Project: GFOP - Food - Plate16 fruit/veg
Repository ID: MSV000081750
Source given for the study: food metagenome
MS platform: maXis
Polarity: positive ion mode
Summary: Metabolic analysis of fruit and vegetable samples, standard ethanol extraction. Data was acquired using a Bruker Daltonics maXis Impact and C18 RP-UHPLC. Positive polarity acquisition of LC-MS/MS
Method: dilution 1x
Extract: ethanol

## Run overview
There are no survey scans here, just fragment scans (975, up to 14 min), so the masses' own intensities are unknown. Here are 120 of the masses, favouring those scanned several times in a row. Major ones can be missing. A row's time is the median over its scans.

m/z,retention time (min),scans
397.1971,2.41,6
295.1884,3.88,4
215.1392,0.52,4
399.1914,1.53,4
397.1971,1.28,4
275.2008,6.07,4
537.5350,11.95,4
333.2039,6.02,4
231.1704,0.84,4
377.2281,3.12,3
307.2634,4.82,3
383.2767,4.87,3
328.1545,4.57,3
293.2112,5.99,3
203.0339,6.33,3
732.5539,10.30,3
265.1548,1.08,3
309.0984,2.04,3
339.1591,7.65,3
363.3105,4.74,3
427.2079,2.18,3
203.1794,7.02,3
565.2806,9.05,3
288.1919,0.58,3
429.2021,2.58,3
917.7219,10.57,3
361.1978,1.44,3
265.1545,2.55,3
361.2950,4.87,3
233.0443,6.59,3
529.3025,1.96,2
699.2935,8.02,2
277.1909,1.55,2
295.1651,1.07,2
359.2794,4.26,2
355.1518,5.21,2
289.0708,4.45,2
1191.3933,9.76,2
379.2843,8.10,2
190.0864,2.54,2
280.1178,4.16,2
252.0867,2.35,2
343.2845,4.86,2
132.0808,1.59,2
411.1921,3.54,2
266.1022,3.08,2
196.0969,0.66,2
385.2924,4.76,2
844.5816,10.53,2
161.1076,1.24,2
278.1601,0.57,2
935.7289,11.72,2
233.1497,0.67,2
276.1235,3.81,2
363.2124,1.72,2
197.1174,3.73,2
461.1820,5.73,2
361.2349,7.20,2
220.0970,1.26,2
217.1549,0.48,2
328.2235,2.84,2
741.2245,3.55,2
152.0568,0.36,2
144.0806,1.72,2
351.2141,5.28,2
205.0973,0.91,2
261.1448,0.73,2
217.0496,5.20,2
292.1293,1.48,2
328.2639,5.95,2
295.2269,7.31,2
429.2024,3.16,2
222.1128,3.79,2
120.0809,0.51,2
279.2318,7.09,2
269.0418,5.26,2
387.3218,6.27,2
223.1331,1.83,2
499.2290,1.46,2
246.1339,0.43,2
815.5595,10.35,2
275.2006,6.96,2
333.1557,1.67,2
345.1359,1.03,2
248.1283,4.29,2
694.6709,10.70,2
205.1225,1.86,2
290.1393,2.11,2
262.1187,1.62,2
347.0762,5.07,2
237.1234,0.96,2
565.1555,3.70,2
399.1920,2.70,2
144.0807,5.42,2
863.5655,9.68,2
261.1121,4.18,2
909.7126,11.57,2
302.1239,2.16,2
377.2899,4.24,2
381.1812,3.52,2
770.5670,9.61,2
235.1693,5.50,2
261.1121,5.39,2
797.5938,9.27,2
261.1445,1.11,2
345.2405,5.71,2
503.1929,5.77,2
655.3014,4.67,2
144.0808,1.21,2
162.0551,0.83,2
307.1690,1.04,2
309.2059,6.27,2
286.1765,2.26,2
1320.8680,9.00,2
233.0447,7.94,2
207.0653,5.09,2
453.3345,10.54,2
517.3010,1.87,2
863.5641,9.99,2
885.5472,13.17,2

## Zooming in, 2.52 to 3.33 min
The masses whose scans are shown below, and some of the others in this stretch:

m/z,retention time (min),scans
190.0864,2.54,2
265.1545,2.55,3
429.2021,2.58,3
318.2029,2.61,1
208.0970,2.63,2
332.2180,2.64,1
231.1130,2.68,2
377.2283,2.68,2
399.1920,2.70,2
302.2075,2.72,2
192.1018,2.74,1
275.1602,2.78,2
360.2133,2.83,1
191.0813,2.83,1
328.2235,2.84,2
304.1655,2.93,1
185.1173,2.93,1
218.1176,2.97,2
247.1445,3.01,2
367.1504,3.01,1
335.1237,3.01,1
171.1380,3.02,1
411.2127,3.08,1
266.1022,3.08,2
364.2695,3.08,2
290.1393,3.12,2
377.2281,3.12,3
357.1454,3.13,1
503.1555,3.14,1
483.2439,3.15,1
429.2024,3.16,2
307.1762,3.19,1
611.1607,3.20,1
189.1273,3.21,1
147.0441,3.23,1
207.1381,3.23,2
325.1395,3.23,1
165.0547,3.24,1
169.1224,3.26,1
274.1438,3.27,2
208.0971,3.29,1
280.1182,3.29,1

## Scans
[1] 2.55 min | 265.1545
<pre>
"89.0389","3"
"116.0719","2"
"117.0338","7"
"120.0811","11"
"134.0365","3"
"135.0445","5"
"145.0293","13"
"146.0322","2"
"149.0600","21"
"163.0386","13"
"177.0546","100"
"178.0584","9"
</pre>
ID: C14H20N2O3, [M+H]+: Feruloylputrescine or an isomer (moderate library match). COc1cc(C=CC(=O)NCCCCN)ccc1O. (Cinnamic acids and derivatives).
Peaks:
- 117.0338 C8H5O+
- 120.0811 C8H10N+
- 145.0293 C9H5O2+
- 149.0600 C9H9O2+
- 177.0546 C10H9O3+ loss of C4H12N2

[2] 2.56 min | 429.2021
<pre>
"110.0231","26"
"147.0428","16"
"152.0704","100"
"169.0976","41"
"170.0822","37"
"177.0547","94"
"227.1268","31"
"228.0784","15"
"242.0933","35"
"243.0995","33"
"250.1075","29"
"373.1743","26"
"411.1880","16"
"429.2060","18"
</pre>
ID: By mass alone: 169.0976 C8H13N2O2+, 152.0704 C8H10NO2+. No confident formula. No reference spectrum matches.

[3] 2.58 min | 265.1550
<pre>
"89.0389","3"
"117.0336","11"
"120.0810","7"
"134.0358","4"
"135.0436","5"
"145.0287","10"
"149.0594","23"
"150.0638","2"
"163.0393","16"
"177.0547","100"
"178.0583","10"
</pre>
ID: [M+H]+ of C14H20N2O3. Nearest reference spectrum Feruloylputrescine, C(=O)(C=Cc1ccc(O)c(OC)c1)NCCCCN; the fit is partial, so an isomer is as likely. Compound class: Phenylpropanoids and polyketides / Cinnamic acids and derivatives.
Peaks:
- 117.0336 C8H5O+
- 120.0810 C8H10N+
- 145.0287 C9H5O2+
- 149.0594 C9H9O2+
- 177.0547 C10H9O3+ loss of C4H12N2

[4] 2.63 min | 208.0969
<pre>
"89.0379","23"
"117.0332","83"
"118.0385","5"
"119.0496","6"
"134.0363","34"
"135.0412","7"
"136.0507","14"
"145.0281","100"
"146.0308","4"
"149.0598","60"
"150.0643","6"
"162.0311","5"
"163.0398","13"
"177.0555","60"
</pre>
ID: The ion is C11H14NO3+. Estimated probability 1.00. Likely class: Cinnamic acids and derivatives.
Peaks:
- 89.0379 C7H5+
- 117.0332 C8H5O+ loss of C3H9NO2
- 119.0496 C8H7O+ loss of C3H7NO2
- 134.0363 C8H6O2+•
- 145.0281 C9H5O2+
- 149.0598 C9H9O2+ loss of C2H5NO
- 163.0398 C9H7O3+ loss of C2H7N
- 177.0555 C10H9O3+ loss of CH5N

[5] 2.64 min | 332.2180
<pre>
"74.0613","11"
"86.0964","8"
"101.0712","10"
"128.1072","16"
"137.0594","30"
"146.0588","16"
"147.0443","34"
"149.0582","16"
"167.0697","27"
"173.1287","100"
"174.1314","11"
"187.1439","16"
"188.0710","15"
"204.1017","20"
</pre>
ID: Ion C15H30N3O5+, likely [M+H]+ of C15H29N3O5; structure open. Estimated probability 0.71.
Peaks:
- 86.0964 C5H12N+
- 101.0712 C4H9N2O+
- 128.1072 C7H14NO+
- 137.0594 C8H9O2+
- 147.0443 C9H7O2+
- 149.0582 C7H7N3O+•
- 167.0697 C9H11O3+
- 173.1287 C8H17N2O2+
- 187.1439 C9H19N2O2+
- 204.1017 C12H14NO2+
Chance of each structure for C15H29N3O5 [M+H]+:
- Thr-Val-Ile, CCC(C)C(NC(=O)C(NC(=O)C(N)C(C)O)C(C)C)C(=O)O, p=21%
- Thr-Val-Leu, CC(C)CC(NC(=O)C(NC(=O)C(N)C(C)O)C(C)C)C(=O)O, p=14%
- Ser-Ile-Ile, CCC(C)C(NC(=O)C(NC(=O)C(N)CO)C(C)CC)C(=O)O, p=8%
- Ser-Ile-Leu, CCC(C)C(NC(=O)C(N)CO)C(=O)NC(CC(C)C)C(=O)O, p=4%
- Ser-Leu-Ile, CCC(C)C(NC(=O)C(CC(C)C)NC(=O)C(N)CO)C(=O)O, p=3%
- not listed, p=50%

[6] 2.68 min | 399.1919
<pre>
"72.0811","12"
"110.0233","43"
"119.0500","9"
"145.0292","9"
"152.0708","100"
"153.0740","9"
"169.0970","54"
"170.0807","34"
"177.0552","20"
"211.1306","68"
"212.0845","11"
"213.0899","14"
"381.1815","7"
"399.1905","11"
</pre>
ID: By mass alone: 169.0970 C8H13N2O2+, 152.0708 C8H10NO2+, 110.0233 C5H4NO2+, 72.0811 C4H10N+. No confident formula. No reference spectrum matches.

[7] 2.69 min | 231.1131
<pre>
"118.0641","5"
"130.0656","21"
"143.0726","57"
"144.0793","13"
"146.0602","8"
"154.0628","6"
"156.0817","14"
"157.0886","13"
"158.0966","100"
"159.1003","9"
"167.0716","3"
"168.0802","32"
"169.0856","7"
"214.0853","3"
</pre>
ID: Level 2: Tetrahydroharman-3-carboxylic acid | C13H14N2O2 | [M+H]+ | CC1NC(C(=O)O)Cc2c1[nH]c1ccccc21 Regioisomers cannot be ruled out by MS2. (Alkaloids and derivatives / Harmala alkaloids).
Peaks:
- 130.0656 C9H8N+ indolylmethyl (quinolinium)
- 143.0726 C10H9N+•
- 146.0602 C9H8NO+ loss of C4H7NO
- 156.0817 C11H10N+ loss of C2H5NO2
- 157.0886 C11H11N+•
- 158.0966 C11H12N+ loss of C2H3NO2
- 168.0802 C12H10N+ loss of CH5NO2

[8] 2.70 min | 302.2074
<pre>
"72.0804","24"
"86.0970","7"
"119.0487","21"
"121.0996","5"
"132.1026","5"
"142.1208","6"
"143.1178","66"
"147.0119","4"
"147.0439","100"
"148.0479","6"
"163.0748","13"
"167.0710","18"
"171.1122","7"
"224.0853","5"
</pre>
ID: Ion C14H28N3O4+, likely [M+H]+ of C14H27N3O4; structure open. This scan alone may not settle the call. Estimated probability 0.77.
Peaks:
- 72.0804 C4H10N+
- 86.0970 C5H12N+
- 119.0487 C8H7O+
- 132.1026 C6H14NO2+
- 143.1178 C7H15N2O+
- 147.0439 C9H7O2+
- 163.0748 C10H11O2+
- 171.1122 C8H15N2O2+

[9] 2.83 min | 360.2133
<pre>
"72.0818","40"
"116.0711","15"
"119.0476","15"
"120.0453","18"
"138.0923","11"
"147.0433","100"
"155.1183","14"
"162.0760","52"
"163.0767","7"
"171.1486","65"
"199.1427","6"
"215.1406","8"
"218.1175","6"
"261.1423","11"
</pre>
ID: Ion formula probably C16H30N3O6+. The call may need more than this one scan. Estimated probability 0.60.
Peaks:
- 116.0711 C5H10NO2+
- 119.0476 C6H5N3+•
- 120.0453 C7H6NO+
- 138.0923 C8H12NO+
- 147.0433 C9H7O2+
- 155.1183 C8H15N2O+
- 162.0760 C6H12NO4+
- 171.1486 C9H19N2O+
- 218.1175 C13H16NO2+

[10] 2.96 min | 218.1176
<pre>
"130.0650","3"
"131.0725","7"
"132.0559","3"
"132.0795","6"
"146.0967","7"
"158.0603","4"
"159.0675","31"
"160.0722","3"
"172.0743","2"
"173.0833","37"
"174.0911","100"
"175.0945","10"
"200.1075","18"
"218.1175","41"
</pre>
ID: Level 3: related to the [M]+ ion of Pycnarrhine, COc1cc2c(cc1O)C=[N+](C)CC2, with +C2H2 (+26.0157 Da). That gives C13H16NO2+. Treat the relationship as a lead only.
Peaks:
- 130.0650 C9H8N+ loss of C4H8O2
- 146.0967 C10H12N+ loss of C3H4O2
- 158.0603 C10H8NO+ loss of C3H8O
- 159.0675 C10H9NO+•
- 173.0833 C11H11NO+•
- 174.0911 C11H12NO+ loss of C2H4O
- 218.1175 C13H16NO2+ precursor

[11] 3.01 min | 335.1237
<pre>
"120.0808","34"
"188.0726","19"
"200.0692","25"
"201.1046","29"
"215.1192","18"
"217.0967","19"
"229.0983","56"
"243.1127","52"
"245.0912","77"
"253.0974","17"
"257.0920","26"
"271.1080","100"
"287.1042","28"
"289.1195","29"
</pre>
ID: Ion formula probably C16H19N2O6+. Estimated probability 0.75.
Peaks:
- 120.0808 C8H10N+
- 217.0967 C12H13N2O2+
- 243.1127 C14H15N2O2+ loss of C2H4O4
- 245.0912 C13H13N2O3+ loss of C3H6O3
- 253.0974 C15H13N2O2+
- 257.0920 C14H13N2O3+ loss of C2H6O3
- 271.1080 C15H15N2O3+ loss of CH2O2 + H2O

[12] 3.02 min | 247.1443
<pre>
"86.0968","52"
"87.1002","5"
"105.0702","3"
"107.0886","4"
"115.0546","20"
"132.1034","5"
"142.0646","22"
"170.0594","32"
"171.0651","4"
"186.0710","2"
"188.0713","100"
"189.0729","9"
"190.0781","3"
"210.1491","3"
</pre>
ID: The ion is C14H19N2O2+. Estimated probability 1.00.
Peaks:
- 86.0968 C5H12N+
- 115.0546 C9H7+
- 142.0646 C10H8N+
- 170.0594 C11H8NO+
- 188.0713 C11H10NO2+ loss of C3H9N

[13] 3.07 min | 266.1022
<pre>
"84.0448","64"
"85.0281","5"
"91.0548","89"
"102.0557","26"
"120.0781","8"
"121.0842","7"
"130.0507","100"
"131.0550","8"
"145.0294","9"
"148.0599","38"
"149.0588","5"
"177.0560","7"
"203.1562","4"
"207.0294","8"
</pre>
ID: Likely N-Phenylacetylglutamic acid, O=C(O)CCC(NC(=O)Cc1ccccc1)C(=O)O (C13H15NO5, [M+H]+). Estimated probability 0.84. Likely class: Carboxylic acids and derivatives.
Peaks:
- 84.0448 C4H6NO+
- 85.0281 C4H5O2+
- 91.0548 C7H7+ benzyl/tropylium
- 102.0557 C4H8NO2+
- 130.0507 C5H8NO3+
- 145.0294 C9H5O2+
- 148.0599 C5H10NO4+
- 149.0588 C9H9O2+
- 207.0294 C10H7O5+ loss of C3H9N
Chance of each structure for C13H15NO5 [M+H]+:
- N-Phenylacetylglutamic acid, O=C(O)CCC(NC(=O)Cc1ccccc1)C(=O)O, p=84%
- not listed, p=16%

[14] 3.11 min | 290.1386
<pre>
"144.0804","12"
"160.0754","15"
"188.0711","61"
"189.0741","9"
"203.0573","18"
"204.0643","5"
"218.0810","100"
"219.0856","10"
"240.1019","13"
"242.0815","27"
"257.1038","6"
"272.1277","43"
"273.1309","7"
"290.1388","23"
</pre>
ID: Ion C16H20NO4+, likely [M+H]+ of C16H19NO4; structure open. Estimated probability 0.88. Likely class: Quinolines and derivatives.
Peaks:
- 144.0804 C10H10N+
- 160.0754 C10H10NO+
- 188.0711 C11H10NO2+
- 203.0573 C11H9NO3+•
- 218.0810 C12H12NO3+ loss of C4H8O
- 240.1019 C15H14NO2+
- 242.0815 C14H12NO3+
- 272.1277 C16H18NO3+ loss of H2O
- 290.1388 C16H20NO4+ precursor
Chance of each structure for C16H19NO4 [M+H]+:
- Balfourodine, COc1cccc2c(=O)c3c(n(C)c12)OC(C(C)(C)O)C3, p=12%
- COc1cccc2c3c(c(=O)n(C)c12)CC(C(C)(C)O)O3, p=12%
- COc1c2c(nc3c(OC)cccc13)OC(C)(C)C(O)C2, p=7%
- COc1c2c(nc3c(OC)cccc13)OC(C(C)(C)O)C2, p=4%
- not listed, p=65%

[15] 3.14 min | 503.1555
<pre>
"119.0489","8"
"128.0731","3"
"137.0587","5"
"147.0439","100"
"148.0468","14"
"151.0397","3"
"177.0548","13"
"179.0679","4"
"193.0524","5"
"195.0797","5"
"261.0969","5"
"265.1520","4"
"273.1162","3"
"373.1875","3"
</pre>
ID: The ion is C25H27O11+. Estimated probability 0.99. Likely class: Cinnamic acids and derivatives.
Peaks:
- 119.0489 C8H7O+
- 147.0439 C9H7O2+
- 177.0548 C10H9O3+
- 195.0797 C14H11O+
- 261.0969 C11H17O7+

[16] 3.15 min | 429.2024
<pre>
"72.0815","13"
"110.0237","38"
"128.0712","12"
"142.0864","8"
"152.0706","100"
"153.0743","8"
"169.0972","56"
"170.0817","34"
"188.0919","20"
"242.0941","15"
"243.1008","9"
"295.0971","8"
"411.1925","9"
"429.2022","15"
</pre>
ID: Ion C23H29N2O6+, likely [M+H]+ of C23H28N2O6; structure open. Estimated probability 0.90.
Peaks:
- 72.0815 C4H10N+
- 110.0237 C5H4NO2+
- 128.0712 C6H10NO2+
- 142.0864 C7H12NO2+
- 152.0706 C8H10NO2+
- 169.0972 C8H13N2O2+
- 170.0817 C8H12NO3+
- 188.0919 C8H14NO4+
- 242.0941 C15H14O3+•
- 243.1008 C15H15O3+
- 295.0971 C18H15O4+
- 411.1925 C23H27N2O5+ loss of H2O
- 429.2022 C23H29N2O6+ precursor

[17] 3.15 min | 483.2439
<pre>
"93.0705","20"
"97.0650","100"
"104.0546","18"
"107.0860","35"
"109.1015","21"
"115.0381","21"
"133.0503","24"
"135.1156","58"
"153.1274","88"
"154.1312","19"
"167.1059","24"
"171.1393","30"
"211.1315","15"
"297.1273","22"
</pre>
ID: By mass alone: 153.1274 C10H17O+, 109.1015 C8H13+, 107.0860 C8H11+, 97.0650 C6H9O+. No confident formula. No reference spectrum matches.

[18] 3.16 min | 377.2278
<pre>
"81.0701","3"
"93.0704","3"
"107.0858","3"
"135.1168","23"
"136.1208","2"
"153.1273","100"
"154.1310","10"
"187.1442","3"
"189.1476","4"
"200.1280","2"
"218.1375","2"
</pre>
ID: Ion C17H33N2O7+, likely [M+H]+ of C17H32N2O7; structure open. This scan alone may not settle the call. Estimated probability 0.76.
Peaks:
- 135.1168 C10H15+
- 153.1273 C10H17O+
- 189.1476 C10H21O3+

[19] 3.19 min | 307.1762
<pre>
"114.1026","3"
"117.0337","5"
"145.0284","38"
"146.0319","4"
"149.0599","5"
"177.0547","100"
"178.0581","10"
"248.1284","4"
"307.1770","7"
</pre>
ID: Neutral formula C15H22N4O3 ([M+H]+); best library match Feruloyl agmatine, SMILES c1(C=CC(=O)NCCCCN=C(N)N)ccc(O)c(OC)c1. Stereochemistry is not determined.
Peaks:
- 114.1026 C5H12N3+
- 117.0337 C8H5O+
- 145.0284 C9H5O2+
- 149.0599 C9H9O2+
- 177.0547 C10H9O3+ feruloyl acylium
- 248.1284 C14H18NO3+ loss of CH5N3
- 307.1770 C15H23N4O3+ precursor

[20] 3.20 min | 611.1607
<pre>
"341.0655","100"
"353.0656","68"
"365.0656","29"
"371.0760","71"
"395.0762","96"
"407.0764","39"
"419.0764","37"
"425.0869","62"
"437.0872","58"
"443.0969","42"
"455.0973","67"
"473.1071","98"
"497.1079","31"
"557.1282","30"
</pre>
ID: The ion is C27H31O16+. Estimated probability 1.00.
Peaks:
- 341.0655 C18H13O7+
- 353.0656 C19H13O7+
- 371.0760 C19H15O8+
- 443.0969 C22H19O10+
- 473.1071 C23H21O11+
- 497.1079 C25H21O11+
- 557.1282 C27H25O13+ loss of 3 H2O

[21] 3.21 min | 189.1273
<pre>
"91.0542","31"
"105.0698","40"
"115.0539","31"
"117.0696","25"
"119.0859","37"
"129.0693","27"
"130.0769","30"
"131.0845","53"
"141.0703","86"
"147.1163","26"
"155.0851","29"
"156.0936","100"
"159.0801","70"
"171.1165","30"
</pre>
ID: The ion is C13H17O+. Estimated probability 0.93.
Peaks:
- 91.0542 C7H7+ loss of C6H10O
- 105.0698 C8H9+ loss of C5H8O
- 115.0539 C9H7+ loss of C4H10O
- 117.0696 C9H9+ loss of C4H8O
- 119.0859 C9H11+ loss of C4H6O
- 129.0693 C10H9+ loss of C3H8O
- 130.0769 C10H10+•
- 141.0703 C11H9+
- 147.1163 C11H15+ loss of C2H2O
- 155.0851 C12H11+
- 156.0936 C12H12+•
- 159.0801 C11H11O+ loss of C2H6
- 171.1165 C13H15+ loss of H2O

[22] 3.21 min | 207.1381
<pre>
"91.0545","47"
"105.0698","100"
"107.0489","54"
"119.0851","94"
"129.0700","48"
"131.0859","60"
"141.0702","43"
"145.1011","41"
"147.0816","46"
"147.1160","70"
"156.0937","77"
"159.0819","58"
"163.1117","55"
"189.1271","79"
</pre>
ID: Ion C13H19O2+, likely [M+H]+ of C13H18O2; structure open. Estimated probability 0.74.
Peaks:
- 91.0545 C7H7+
- 105.0698 C8H9+
- 107.0489 C7H7O+
- 119.0851 C9H11+ loss of C4H8O2
- 129.0700 C10H9+
- 131.0859 C10H11+ loss of C3H8O2
- 141.0702 C11H9+
- 145.1011 C11H13+ loss of C2H6O2
- 147.1160 C11H15+ loss of C2H4O2
- 156.0937 C12H12+•
- 163.1117 C11H15O+ loss of C2H4O
- 189.1271 C13H17O+ loss of H2O
Chance of each structure for C13H18O2 [M+H]+:
- CC1=CCC2(O1)C(C)=CC(=O)CC2(C)C, p=5%
- 4-Oxo-b-ionone, CC(=O)C=CC1=C(C)C(=O)CCC1(C)C, p=5%
- 3,5,5-trimethyl-4-[(E)-3-oxobut-1-enyl]cyclohex-2-en-1-one, CC(=O)C=CC1C(C)=CC(=O)CC1(C)C, p=5%
- C=C1C=CCC(C)(C)C1(O)C=CC(C)=O, p=3%
- not listed, p=82%

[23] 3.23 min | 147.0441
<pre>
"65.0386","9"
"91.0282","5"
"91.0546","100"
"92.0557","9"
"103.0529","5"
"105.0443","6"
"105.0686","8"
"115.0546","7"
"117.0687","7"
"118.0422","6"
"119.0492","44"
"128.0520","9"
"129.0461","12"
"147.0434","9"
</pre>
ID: The ion is C9H7O2+. Estimated probability 1.00.
Peaks:
- 65.0386 C5H5+ loss of C4H2O2
- 91.0546 C7H7+ loss of C2O2
- 119.0492 C8H7O+ loss of CO
- 147.0434 C9H7O2+ precursor

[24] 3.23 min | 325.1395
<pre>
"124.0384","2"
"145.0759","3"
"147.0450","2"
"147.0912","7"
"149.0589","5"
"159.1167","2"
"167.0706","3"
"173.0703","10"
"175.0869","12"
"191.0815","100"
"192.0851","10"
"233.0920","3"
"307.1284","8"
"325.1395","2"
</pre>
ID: Likely Quinoxalinedione + 2Methyl +, Cc1cc2[nH]c(=O)c(=O)n(CC(O)C(O)C(O)CO)c2cc1C (C15H20N2O6, [M+H]+). Estimated probability 0.78.
Peaks:
- 147.0912 C9H11N2+
- 149.0589 C9H9O2+
- 173.0703 C10H9N2O+
- 175.0869 C10H11N2O+
- 191.0815 C10H11N2O2+
- 307.1284 C15H19N2O5+ loss of H2O
- 325.1395 C15H21N2O6+ precursor
Chance of each structure for C15H20N2O6 [M+H]+:
- Quinoxalinedione + 2Methyl +, Cc1cc2[nH]c(=O)c(=O)n(CC(O)C(O)C(O)CO)c2cc1C, p=78%
- Cc1cc2[nH]c(=O)c(=O)[nH]c2c(CC(O)C(O)C(O)CO)c1C, p=5%
- not listed, p=17%

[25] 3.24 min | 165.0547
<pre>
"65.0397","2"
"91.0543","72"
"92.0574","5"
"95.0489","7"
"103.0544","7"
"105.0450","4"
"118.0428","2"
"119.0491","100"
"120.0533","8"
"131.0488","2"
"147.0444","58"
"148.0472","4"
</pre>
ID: The ion is C9H9O3+. Estimated probability 1.00. Likely class: Cinnamic acids and derivatives.
Peaks:
- 91.0543 C7H7+ loss of C2H2O3
- 95.0489 C6H7O+ loss of C3H2O2
- 103.0544 C8H7+ loss of CH2O3
- 119.0491 C8H7O+ loss of CH2O2
- 147.0444 C9H7O2+ loss of H2O

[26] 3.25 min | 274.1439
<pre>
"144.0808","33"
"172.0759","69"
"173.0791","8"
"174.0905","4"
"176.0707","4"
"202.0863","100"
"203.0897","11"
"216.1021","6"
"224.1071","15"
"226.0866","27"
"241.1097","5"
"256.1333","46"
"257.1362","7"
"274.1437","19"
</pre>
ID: Ion C16H20NO3+, likely [M+H]+ of C16H19NO3; structure open. Estimated probability 0.93.
Peaks:
- 144.0808 C10H10N+
- 172.0759 C11H10NO+
- 176.0707 C10H10NO2+ loss of C6H10O
- 202.0863 C12H12NO2+ loss of C4H8O
- 216.1021 C13H14NO2+ loss of C3H6O
- 224.1071 C15H14NO+
- 226.0866 C14H12NO2+
- 256.1333 C16H18NO2+ loss of H2O
- 274.1437 C16H20NO3+ precursor
Chance of each structure:
- COc1c(CC2OC2(C)C)c(=O)n(C)c2ccccc12 as [M+H]+, p=14%
- Edulinine, COc1c(CC(O)C(C)(C)O)c(=O)n(C)c2ccccc12 as [M+H-H2O]+, p=11%
- Orijanone, COc1c(CC(=O)C(C)C)c(=O)n(C)c2ccccc12 as [M+H]+, p=11%
- COc1c2c(nc3c(C)cccc13)OC(C(C)(C)O)C2 as [M+H]+ (in silico), p=6%
- not listed, p=58%

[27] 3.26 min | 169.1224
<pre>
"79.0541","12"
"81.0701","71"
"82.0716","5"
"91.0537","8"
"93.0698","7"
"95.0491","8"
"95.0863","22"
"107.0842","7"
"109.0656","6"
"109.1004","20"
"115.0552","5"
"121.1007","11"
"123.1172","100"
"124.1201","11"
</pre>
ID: Ion C10H17O2+, likely [M+H]+ of C10H16O2; structure open. Estimated probability 0.77.
Peaks:
- 79.0541 C6H7+ loss of C4H10O2
- 81.0701 C6H9+ loss of C4H8O2
- 91.0537 C7H7+
- 93.0698 C7H9+ loss of C3H8O2
- 95.0491 C6H7O+ loss of C4H10O
- 95.0863 C7H11+ loss of C3H6O2
- 109.0656 C7H9O+ loss of C3H8O
- 109.1004 C8H13+ loss of C2H4O2
- 121.1007 C9H13+ loss of CH4O2
- 123.1172 C9H15+ loss of CH2O2
Chance of each structure for C10H16O2 [M+H]+:
- Chrysanthemic acid, CC(C)=CC1C(C(=O)O)C1(C)C, p=10%
- CC1COC(=O)C2C(C)CCC12, p=7%
- not listed, p=83%

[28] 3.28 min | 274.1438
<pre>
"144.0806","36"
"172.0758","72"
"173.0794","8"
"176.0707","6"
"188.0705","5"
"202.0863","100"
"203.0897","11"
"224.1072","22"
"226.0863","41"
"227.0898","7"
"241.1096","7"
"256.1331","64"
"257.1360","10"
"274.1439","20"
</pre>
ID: Ion C16H20NO3+, likely [M+H]+ of C16H19NO3; structure open. Estimated probability 0.93. Likely class: Quinolines and derivatives.
Peaks:
- 144.0806 C10H10N+
- 172.0758 C11H10NO+
- 176.0707 C10H10NO2+ loss of C6H10O
- 188.0705 C11H10NO2+ loss of C5H10O
- 202.0863 C12H12NO2+ loss of C4H8O
- 224.1072 C15H14NO+
- 226.0863 C14H12NO2+
- 256.1331 C16H18NO2+ loss of H2O
- 274.1439 C16H20NO3+ precursor
Chance of each structure:
- COc1c(CC2OC2(C)C)c(=O)n(C)c2ccccc12 as [M+H]+, p=14%
- Edulinine, COc1c(CC(O)C(C)(C)O)c(=O)n(C)c2ccccc12 as [M+H-H2O]+, p=11%
- Orijanone, COc1c(CC(=O)C(C)C)c(=O)n(C)c2ccccc12 as [M+H]+, p=11%
- COc1c2c(nc3c(C)cccc13)OC(C(C)(C)O)C2 as [M+H]+ (in silico), p=6%
- not listed, p=58%

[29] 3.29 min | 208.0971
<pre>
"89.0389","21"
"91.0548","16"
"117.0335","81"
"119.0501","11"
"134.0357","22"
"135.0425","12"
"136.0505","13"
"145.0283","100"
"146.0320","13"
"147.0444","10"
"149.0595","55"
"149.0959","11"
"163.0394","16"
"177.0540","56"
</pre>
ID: The ion is C11H14NO3+. Estimated probability 1.00. Likely class: Cinnamic acids and derivatives.
Peaks:
- 89.0389 C7H5+
- 91.0548 C7H7+
- 117.0335 C8H5O+ loss of C3H9NO2
- 119.0501 C8H7O+ loss of C3H7NO2
- 134.0357 C8H6O2+•
- 145.0283 C9H5O2+
- 147.0444 C9H7O2+ loss of C2H7NO
- 149.0595 C9H9O2+ loss of C2H5NO
- 149.0959 C10H13O+ loss of CHNO2
- 163.0394 C9H7O3+ loss of C2H7N
- 177.0540 C10H9O3+ loss of CH5N

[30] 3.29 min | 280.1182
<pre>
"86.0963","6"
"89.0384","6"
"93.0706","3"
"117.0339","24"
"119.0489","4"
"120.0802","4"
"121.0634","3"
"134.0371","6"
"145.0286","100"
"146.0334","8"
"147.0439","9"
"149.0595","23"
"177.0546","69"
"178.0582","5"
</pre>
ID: The ion is C14H18NO5+. Estimated probability 1.00.
Peaks:
- 86.0963 C5H12N+
- 89.0384 C7H5+
- 117.0339 C8H5O+
- 120.0802 C8H10N+
- 145.0286 C9H5O2+
- 147.0439 C9H7O2+
- 149.0595 C9H9O2+
- 177.0546 C10H9O3+

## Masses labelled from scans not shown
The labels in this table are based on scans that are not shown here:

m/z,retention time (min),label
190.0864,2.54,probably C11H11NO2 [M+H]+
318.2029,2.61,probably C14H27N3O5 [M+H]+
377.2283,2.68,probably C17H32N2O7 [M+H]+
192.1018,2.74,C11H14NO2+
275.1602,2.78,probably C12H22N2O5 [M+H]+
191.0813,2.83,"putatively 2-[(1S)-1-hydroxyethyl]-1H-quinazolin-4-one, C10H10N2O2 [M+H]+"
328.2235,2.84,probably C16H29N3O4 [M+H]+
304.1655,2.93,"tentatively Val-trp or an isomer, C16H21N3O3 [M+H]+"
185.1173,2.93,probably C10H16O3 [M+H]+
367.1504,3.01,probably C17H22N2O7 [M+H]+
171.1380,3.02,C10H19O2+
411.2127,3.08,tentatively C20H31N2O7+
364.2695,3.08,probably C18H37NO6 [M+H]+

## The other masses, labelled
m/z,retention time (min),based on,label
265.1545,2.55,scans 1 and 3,"tentatively Feruloylputrescine or an isomer, C14H20N2O3 [M+H]+"
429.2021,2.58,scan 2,not assigned
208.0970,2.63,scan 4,C11H14NO3+
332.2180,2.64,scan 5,probably C15H29N3O5 [M+H]+
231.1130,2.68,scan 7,"putatively Tetrahydroharman-3-carboxylic acid, C13H14N2O2 [M+H]+"
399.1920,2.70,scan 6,not assigned
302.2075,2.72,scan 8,probably C14H27N3O4 [M+H]+
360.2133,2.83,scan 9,tentatively C16H30N3O6+
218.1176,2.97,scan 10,C13H16NO2+
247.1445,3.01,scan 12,C14H19N2O2+
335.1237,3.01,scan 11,tentatively C16H19N2O6+
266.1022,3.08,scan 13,"likely N-Phenylacetylglutamic acid, C13H15NO5 [M+H]+"
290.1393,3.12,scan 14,probably C16H19NO4 [M+H]+
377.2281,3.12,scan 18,probably C17H32N2O7 [M+H]+
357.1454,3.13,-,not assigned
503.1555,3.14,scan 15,C25H27O11+
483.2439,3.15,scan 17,not assigned
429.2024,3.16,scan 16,probably C23H28N2O6 [M+H]+
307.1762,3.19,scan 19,"putatively Feruloyl agmatine, C15H22N4O3 [M+H]+"
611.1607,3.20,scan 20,C27H31O16+
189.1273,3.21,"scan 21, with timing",probably [M+H-H2O]+ of the molecule that gives 207.1381 (C13H18O2)
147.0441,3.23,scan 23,C9H7O2+
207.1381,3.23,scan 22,probably C13H18O2 [M+H]+
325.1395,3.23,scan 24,"likely Quinoxalinedione + 2Methyl +, C15H20N2O6 [M+H]+"
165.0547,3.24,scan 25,C9H9O3+
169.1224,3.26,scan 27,probably C10H16O2 [M+H]+
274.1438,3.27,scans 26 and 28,probably C16H19NO3 [M+H]+
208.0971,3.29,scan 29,C11H14NO3+
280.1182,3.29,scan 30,C14H18NO5+

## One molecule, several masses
- At 3.23 min, 2 masses probably come from one molecule, C13H18O2: 207.1381 [M+H]+ and 189.1273 [M+H-H2O]+.